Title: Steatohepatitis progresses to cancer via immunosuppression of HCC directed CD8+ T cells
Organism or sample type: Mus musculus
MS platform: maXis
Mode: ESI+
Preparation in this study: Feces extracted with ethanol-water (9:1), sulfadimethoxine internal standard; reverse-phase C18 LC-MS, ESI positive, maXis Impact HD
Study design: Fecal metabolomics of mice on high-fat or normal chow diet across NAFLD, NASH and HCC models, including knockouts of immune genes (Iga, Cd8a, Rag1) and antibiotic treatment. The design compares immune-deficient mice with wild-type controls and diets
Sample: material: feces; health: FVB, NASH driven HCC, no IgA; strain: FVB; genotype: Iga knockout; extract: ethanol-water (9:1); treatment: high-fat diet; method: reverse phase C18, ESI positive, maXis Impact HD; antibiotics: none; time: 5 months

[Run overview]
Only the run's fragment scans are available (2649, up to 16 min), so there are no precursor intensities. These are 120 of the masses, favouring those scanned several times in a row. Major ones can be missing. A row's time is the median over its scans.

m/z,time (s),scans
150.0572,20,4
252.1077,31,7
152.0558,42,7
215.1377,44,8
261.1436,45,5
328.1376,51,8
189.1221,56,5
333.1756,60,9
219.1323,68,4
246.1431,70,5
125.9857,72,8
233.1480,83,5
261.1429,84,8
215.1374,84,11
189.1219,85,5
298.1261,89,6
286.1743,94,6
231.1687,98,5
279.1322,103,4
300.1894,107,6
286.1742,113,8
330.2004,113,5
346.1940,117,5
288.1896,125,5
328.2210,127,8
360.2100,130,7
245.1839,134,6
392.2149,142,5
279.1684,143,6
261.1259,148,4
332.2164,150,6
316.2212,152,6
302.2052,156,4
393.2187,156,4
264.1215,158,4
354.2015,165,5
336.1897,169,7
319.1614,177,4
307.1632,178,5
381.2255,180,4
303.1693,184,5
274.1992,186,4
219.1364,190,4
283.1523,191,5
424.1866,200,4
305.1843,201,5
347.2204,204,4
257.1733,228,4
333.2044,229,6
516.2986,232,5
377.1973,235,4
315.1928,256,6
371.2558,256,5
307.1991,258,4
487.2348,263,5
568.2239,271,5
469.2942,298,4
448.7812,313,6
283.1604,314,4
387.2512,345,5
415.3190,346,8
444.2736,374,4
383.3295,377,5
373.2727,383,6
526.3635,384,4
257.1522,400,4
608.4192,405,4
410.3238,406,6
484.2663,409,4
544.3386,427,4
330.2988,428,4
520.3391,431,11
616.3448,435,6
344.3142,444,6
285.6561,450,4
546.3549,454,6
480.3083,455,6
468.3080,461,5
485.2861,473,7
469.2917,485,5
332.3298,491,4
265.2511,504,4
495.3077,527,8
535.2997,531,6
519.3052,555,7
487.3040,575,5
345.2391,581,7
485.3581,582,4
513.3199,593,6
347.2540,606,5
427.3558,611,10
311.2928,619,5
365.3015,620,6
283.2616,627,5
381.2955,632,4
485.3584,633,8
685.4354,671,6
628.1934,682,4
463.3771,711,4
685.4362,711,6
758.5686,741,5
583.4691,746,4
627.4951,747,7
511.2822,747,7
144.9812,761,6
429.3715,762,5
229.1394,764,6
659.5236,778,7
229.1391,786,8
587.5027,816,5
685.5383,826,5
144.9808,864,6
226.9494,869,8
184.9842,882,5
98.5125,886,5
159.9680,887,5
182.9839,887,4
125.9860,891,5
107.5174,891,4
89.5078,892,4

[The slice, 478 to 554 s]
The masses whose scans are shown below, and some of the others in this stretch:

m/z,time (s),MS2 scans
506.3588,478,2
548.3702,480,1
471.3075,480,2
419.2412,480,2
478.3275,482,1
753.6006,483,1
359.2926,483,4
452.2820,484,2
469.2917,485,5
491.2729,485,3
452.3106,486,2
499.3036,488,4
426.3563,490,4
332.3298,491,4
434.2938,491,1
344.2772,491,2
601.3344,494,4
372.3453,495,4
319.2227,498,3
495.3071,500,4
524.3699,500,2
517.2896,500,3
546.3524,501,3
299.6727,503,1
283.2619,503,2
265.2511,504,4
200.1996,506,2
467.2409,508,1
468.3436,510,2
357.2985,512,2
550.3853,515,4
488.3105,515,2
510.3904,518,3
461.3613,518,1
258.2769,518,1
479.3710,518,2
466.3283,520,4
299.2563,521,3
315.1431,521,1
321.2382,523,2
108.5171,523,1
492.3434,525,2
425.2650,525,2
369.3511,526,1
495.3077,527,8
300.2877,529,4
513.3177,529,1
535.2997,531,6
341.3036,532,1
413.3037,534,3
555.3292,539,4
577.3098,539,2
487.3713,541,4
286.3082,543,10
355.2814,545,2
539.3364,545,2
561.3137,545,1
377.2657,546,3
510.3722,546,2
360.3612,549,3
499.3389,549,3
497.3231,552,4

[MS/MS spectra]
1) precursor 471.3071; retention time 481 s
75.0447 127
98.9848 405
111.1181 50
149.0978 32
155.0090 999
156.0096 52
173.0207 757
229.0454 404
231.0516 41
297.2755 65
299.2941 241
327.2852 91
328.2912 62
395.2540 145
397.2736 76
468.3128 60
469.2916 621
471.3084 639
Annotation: A weak lead: LPG O-16:0, C22H47O8P, [M+H]+. Estimated probability 0.62.
Fragment ions: 75.0447 = C3H7O2+; 98.9848 = H4O4P+; 111.1181 = C8H15+; 155.0090 = C3H8O5P+; 229.0454 = C6H14O7P+; 297.2755 = C19H37O2+; 299.2941 = C19H39O2+ (C3H9O6P lost); 327.2852 = C20H39O3+; 395.2540 = C19H40O6P+ (C3H8O2 lost); 471.3084 = C22H48O8P+ (precursor)

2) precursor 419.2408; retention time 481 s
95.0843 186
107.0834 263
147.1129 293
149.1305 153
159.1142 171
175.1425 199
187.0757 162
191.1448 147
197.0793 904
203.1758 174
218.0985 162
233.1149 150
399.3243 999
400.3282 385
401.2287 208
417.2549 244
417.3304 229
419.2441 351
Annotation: Tentative composition C24H35O6+. A better scan would help confirm this. Some main peaks are unassigned, so the spectrum may be mixed.

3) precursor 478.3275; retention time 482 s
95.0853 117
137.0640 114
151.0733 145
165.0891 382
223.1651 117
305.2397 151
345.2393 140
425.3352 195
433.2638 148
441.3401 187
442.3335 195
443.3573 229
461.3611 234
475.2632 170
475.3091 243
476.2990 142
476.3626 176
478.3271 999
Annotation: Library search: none. Formula: undetermined.

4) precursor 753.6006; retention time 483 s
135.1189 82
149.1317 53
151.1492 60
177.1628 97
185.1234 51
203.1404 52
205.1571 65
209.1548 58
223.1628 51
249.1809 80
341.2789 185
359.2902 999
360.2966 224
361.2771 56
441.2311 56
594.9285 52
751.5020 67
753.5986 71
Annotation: Tentative composition C48H81O6+. Estimated probability 0.83.
Fragment ions: 149.1317 = C11H17+; 151.1492 = C11H19+; 177.1628 = C13H21+; 203.1404 = C14H19O+; 205.1571 = C14H21O+; 209.1548 = C13H21O2+; 249.1809 = C16H25O2+; 341.2789 = C24H37O+; 359.2902 = C24H39O2+; 753.5986 = C48H81O6+ (precursor)

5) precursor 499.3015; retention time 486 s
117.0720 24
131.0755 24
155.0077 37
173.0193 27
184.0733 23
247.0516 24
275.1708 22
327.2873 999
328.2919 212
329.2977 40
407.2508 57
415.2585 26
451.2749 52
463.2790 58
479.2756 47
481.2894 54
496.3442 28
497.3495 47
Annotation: C23H48O9P+; most likely C23H47O9P as [M+H]+. No structure assigned. Estimated probability 0.92.
Fragment ions: 327.2873 = C20H39O3+ (C3H9O6P lost); 407.2508 = C20H40O6P+ (C3H8O3 lost); 451.2749 = C22H44O7P+ (CH4O2 lost); 463.2790 = C23H44O7P+ (2 H2O lost); 481.2894 = C23H46O8P+ (H2O lost)

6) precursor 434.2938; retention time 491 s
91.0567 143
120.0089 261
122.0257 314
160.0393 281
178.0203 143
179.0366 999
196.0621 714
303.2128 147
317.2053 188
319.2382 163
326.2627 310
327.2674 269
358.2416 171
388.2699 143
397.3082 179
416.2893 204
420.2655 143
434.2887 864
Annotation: Tentative composition C22H44NO5S+. A better scan would help confirm this. Estimated probability 0.78.
Fragment ions: 91.0567 = C4H11S+; 122.0257 = C3H8NO2S+; 179.0366 = C6H11O4S+; 196.0621 = C6H14NO4S+; 327.2674 = C20H39OS+ (C2H5NO4 lost); 358.2416 = C19H36NO3S+ (C3H8O2 lost); 434.2887 = C22H44NO5S+ (precursor)
Ranked candidates for C22H43NO5S [M+H]+: CCCCCCCCCCCCCCCC(=O)NC(CSCC(O)CO)C(=O)O, p=14%; not listed, p=86%

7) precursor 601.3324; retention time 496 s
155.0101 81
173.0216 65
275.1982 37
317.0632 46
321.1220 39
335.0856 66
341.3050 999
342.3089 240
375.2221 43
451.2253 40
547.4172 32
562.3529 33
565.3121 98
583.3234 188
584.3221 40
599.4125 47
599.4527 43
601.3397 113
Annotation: Likely the lipid LPI 18:0 (C27H53O12P, [M+H]+). Estimated probability 0.74.
Fragment ions: 155.0101 = C3H8O5P+; 341.3050 = C21H41O3+; 565.3121 = C27H50O10P+ (2 H2O lost); 583.3234 = C27H52O11P+ (H2O lost)

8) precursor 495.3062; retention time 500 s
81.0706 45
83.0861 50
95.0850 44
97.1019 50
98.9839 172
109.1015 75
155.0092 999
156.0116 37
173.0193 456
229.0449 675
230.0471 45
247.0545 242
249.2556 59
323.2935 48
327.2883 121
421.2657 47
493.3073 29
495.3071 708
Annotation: Likely the lipid LPG O-18:2 (C24H47O8P, [M+H]+). Estimated probability 0.75.
Fragment ions: 81.0706 = C6H9+; 83.0861 = C6H11+; 95.0850 = C7H11+; 97.1019 = C7H13+; 98.9839 = H4O4P+; 109.1015 = C8H13+; 155.0092 = C3H8O5P+; 173.0193 = C3H10O6P+; 229.0449 = C6H14O7P+; 249.2556 = C18H33+; 323.2935 = C21H39O2+ (C3H9O6P lost); 327.2883 = C20H39O3+ (C4H9O5P lost); 421.2657 = C21H42O6P+ (C3H6O2 lost); 495.3071 = C24H48O8P+ (precursor)

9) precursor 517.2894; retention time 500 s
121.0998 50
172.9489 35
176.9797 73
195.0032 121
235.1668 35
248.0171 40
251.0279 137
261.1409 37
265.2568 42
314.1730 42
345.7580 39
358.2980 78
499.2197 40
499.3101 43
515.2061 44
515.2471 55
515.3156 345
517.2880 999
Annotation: Elutes with scan 8, and together they fit one molecule, C24H47O8P, as [M+H]+ there and [M+Na]+ here. The ion is then C24H47NaO8P+.

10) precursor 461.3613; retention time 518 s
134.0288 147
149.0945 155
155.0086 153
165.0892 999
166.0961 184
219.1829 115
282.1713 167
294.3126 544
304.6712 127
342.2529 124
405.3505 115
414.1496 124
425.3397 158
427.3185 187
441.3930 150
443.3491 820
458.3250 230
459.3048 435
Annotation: Tentative composition C29H49O4+.

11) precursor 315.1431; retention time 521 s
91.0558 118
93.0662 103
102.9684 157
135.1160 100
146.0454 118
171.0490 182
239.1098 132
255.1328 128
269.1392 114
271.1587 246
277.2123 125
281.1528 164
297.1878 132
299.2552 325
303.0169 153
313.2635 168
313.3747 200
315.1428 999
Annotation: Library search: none. Formula: undetermined. Mass differences fit CH2O2 to 269.1392.

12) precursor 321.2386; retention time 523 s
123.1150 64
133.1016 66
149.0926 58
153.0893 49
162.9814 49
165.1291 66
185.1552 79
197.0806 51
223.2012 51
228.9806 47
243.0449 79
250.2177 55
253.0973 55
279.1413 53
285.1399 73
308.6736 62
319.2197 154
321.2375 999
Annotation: Tentative composition C20H33O3+. A better scan would help confirm this.

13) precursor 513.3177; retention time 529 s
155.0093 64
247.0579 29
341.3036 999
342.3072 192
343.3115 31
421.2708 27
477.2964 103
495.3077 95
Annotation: Likely the lipid LPG 18:0 (C24H49O9P, [M+H]+). Estimated probability 0.76.
Fragment ions: 155.0093 = C3H8O5P+; 341.3036 = C21H41O3+ (C3H9O6P lost); 477.2964 = C24H46O7P+ (2 H2O lost); 495.3077 = C24H48O8P+ (H2O lost)

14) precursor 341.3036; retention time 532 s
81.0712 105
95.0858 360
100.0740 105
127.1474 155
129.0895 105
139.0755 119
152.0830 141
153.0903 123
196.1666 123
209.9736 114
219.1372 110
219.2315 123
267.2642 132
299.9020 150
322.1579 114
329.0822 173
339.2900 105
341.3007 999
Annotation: Tentative composition C21H41O3+. A better scan would help confirm this.

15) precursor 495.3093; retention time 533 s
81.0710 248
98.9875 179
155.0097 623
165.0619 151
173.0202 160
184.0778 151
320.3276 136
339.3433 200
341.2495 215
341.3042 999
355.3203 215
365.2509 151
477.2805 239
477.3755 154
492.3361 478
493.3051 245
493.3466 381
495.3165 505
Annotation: Appears at about the same time as scan 13, and the two masses fit one molecule, C24H49O9P, as [M+H]+ there and [M+H-H2O]+ here. Without that clue: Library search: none. Formula: undetermined. Small ions: 81.0710 C6H9+.

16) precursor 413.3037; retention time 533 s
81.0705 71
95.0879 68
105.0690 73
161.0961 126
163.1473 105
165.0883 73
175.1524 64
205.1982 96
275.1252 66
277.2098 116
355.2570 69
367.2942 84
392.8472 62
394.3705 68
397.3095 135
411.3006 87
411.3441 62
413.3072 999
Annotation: The ion is C27H41O3+. A better scan would help confirm this.

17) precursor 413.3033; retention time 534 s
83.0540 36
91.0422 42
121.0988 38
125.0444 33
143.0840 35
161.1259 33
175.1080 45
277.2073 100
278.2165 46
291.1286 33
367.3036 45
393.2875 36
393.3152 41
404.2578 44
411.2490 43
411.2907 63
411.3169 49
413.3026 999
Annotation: Tentative composition C27H41O3+. A better scan would help confirm this.

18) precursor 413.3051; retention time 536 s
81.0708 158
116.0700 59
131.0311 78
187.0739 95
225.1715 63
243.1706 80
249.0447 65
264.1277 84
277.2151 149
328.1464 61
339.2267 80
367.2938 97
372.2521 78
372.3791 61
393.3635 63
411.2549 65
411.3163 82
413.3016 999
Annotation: Tentative composition C27H41O3+. A better scan would help confirm this.

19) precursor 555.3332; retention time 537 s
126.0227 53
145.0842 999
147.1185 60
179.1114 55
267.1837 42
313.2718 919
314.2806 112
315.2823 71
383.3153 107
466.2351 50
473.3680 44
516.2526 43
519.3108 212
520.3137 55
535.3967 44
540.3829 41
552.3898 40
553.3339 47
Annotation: Tentative composition C26H51O12+. Estimated probability 0.51.
Fragment ions: 145.0842 = C7H13O3+; 313.2718 = C19H37O3+; 383.3153 = C23H43O4+ (C3H8O8 lost); 519.3108 = C26H47O10+ (2 H2O lost)

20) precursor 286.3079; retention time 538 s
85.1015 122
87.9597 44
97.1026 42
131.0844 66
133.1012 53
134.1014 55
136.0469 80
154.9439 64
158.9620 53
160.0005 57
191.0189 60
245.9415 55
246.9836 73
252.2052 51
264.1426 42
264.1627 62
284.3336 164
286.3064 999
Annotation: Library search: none. Formula: undetermined. Small ions: 85.1015 C6H13+.

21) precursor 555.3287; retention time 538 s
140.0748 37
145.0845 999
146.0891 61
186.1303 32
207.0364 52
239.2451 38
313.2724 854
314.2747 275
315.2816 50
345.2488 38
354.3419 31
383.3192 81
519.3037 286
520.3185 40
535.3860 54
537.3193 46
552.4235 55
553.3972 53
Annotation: C26H52O10P+; most likely C26H51O10P as [M+H]+. No structure assigned. Estimated probability 0.74. Likely class: Glycerophospholipids.
Fragment ions: 145.0845 = C7H13O3+; 313.2724 = C19H37O3+; 519.3037 = C26H48O8P+ (2 H2O lost); 537.3193 = C26H50O9P+ (H2O lost)

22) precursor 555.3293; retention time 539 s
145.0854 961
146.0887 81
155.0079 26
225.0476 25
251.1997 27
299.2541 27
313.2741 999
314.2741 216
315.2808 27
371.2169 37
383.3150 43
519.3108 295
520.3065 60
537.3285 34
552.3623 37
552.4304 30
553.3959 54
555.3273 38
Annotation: C26H52O10P+; most likely C26H51O10P as [M+H]+. No structure assigned. Estimated probability 0.76.
Fragment ions: 145.0854 = C7H13O3+; 313.2741 = C19H37O3+; 383.3150 = C23H43O4+ (C3H9O6P lost); 555.3273 = C26H52O10P+ (precursor)

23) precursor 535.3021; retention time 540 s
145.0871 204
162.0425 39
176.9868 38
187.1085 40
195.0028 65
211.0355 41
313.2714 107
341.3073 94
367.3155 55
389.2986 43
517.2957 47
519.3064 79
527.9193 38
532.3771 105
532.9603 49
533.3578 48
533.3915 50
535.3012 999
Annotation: Comes out with scan 13, and together they fit one molecule, C24H49O9P, as [M+H]+ there and [M+Na]+ here. That would make the ion C24H49NaO9P+.

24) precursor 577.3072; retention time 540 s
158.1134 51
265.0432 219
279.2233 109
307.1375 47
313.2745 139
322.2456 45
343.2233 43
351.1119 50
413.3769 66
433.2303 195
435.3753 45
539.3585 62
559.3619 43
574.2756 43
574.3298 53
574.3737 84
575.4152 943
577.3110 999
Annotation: Comes out with scan 21, and together they fit one molecule, C26H51O10P, as [M+H]+ there and [M+Na]+ here. The ion is then C26H51NaO10P+.

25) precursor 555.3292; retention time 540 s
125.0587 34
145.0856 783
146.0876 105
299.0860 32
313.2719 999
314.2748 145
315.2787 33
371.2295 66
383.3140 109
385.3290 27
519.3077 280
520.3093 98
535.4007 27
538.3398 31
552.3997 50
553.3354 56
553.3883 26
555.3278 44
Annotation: C26H52O10P+; most likely C26H51O10P as [M+H]+. No structure assigned. Estimated probability 0.75. Likely class: Glycerophospholipids.
Fragment ions: 145.0856 = C7H13O3+; 313.2719 = C19H37O3+; 383.3140 = C23H43O4+ (C3H9O6P lost); 519.3077 = C26H48O8P+ (2 H2O lost); 555.3278 = C26H52O10P+ (precursor)

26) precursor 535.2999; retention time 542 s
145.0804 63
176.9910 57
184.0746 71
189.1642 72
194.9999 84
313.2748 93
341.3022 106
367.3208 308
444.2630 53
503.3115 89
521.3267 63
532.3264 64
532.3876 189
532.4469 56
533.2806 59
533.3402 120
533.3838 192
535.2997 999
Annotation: This mass peaks at the same time as that of scan 13, and the two masses fit one molecule, C24H49O9P, as [M+H]+ there and [M+Na]+ here. That would make the ion C24H49NaO9P+.

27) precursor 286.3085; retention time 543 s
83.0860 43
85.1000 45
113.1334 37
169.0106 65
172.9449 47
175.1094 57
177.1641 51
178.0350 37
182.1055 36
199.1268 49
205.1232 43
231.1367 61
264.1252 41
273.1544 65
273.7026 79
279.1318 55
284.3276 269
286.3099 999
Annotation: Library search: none. Formula: undetermined. Small ions: 113.1334 C8H17+, 85.1000 C6H13+, 83.0860 C6H11+.

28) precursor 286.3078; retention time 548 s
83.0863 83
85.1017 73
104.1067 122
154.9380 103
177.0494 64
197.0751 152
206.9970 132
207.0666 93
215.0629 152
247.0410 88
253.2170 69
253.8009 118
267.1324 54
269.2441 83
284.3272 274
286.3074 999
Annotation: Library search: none. Formula: undetermined. Small ions: 104.1067 C5H14NO+, 85.1017 C6H13+, 83.0863 C6H11+.

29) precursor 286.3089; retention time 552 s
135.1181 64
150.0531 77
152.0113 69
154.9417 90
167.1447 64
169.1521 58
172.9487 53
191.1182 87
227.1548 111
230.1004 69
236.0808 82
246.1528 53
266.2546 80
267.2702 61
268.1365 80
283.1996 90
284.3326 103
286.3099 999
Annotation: Tentative composition C18H40NO+. A better scan would help confirm this.

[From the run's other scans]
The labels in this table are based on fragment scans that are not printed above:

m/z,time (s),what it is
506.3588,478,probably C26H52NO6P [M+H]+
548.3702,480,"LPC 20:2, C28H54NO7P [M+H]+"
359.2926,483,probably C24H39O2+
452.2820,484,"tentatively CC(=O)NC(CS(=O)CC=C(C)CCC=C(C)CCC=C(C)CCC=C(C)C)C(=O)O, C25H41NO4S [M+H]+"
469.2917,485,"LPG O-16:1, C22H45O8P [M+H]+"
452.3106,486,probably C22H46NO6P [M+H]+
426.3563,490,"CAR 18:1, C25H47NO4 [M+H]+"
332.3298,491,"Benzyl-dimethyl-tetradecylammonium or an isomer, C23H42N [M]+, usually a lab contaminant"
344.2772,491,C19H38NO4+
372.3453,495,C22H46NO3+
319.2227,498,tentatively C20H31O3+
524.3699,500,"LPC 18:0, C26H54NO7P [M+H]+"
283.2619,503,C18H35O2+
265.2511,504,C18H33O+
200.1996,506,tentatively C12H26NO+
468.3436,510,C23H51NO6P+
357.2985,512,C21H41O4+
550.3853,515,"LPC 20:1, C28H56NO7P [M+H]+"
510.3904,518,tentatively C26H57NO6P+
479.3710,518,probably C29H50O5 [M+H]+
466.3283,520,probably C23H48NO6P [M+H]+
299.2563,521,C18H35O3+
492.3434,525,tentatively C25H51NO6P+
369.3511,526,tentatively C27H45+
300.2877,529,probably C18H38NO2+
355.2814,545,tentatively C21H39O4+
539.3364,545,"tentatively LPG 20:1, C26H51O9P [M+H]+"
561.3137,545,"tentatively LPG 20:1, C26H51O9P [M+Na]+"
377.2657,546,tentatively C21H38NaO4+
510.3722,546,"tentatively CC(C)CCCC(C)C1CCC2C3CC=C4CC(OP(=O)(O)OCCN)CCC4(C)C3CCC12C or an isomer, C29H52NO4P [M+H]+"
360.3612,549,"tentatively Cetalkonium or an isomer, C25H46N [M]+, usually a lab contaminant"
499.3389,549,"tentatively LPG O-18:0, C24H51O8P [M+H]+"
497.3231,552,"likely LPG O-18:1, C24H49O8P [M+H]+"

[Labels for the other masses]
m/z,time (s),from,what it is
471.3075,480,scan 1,"tentatively LPG O-16:0, C22H47O8P [M+H]+"
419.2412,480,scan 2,tentatively C24H35O6+ (the spectrum may be mixed)
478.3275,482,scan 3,not assigned
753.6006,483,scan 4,tentatively C48H81O6+
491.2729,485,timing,probably [M+Na]+ of the molecule that gives 469.2917 (LPG O-16:1)
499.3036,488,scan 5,probably C23H47O9P [M+H]+
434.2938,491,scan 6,tentatively C22H44NO5S+
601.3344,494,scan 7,"likely LPI 18:0, C27H53O12P [M+H]+"
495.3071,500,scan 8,"likely LPG O-18:2, C24H47O8P [M+H]+"
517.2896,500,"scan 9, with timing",probably [M+Na]+ of the molecule that gives 495.3071 (likely LPG O-18:2)
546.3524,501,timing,probably [M+Na]+ of the molecule that gives 524.3699 (LPC 18:0)
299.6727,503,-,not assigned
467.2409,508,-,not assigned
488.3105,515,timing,probably [M+Na]+ of the molecule that gives 466.3283 (C23H48NO6P)
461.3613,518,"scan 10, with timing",probably [M+H-H2O]+ of the molecule that gives 479.3710 (C29H50O5)
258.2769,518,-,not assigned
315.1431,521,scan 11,not assigned
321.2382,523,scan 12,tentatively C20H33O3+
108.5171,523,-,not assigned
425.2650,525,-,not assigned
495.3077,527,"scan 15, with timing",probably [M+H-H2O]+ of the molecule that gives 513.3177 (likely LPG 18:0)
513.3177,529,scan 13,"likely LPG 18:0, C24H49O9P [M+H]+"
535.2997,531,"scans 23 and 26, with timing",probably [M+Na]+ of the molecule that gives 513.3177 (likely LPG 18:0)
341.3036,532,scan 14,tentatively C21H41O3+
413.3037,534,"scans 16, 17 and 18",probably C27H41O3+
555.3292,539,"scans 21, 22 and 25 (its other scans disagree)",probably C26H51O10P [M+H]+
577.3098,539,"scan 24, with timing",probably [M+Na]+ of the molecule that gives 555.3292 (C26H51O10P)
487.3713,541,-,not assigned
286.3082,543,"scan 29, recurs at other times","tentatively C18H40NO+ (perhaps background, or a peak's tail)"

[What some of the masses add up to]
- At 485 s, 2 masses probably come from one molecule, LPG O-16:1 (C22H45O8P): 469.2917 [M+H]+ and 491.2729 [M+Na]+.
- At 500 s, 2 masses probably come from one molecule, likely LPG O-18:2 (C24H47O8P): 495.3071 [M+H]+ and 517.2896 [M+Na]+.
- At 500 s, 2 masses probably come from one molecule, LPC 18:0 (C26H54NO7P): 524.3699 [M+H]+ and 546.3524 [M+Na]+.
- At 518 s, 2 masses probably come from one molecule, C29H50O5: 479.3710 [M+H]+ and 461.3613 [M+H-H2O]+.
- At 520 s, 2 masses probably come from one molecule, C23H48NO6P: 466.3283 [M+H]+ and 488.3105 [M+Na]+.
- At 529 s, 3 masses probably come from one molecule, likely LPG 18:0 (C24H49O9P): 513.3177 [M+H]+, 535.2997 [M+Na]+ and 495.3077 [M+H-H2O]+.
- At 539 s, 2 masses probably come from one molecule, C26H51O10P: 555.3292 [M+H]+ and 577.3098 [M+Na]+.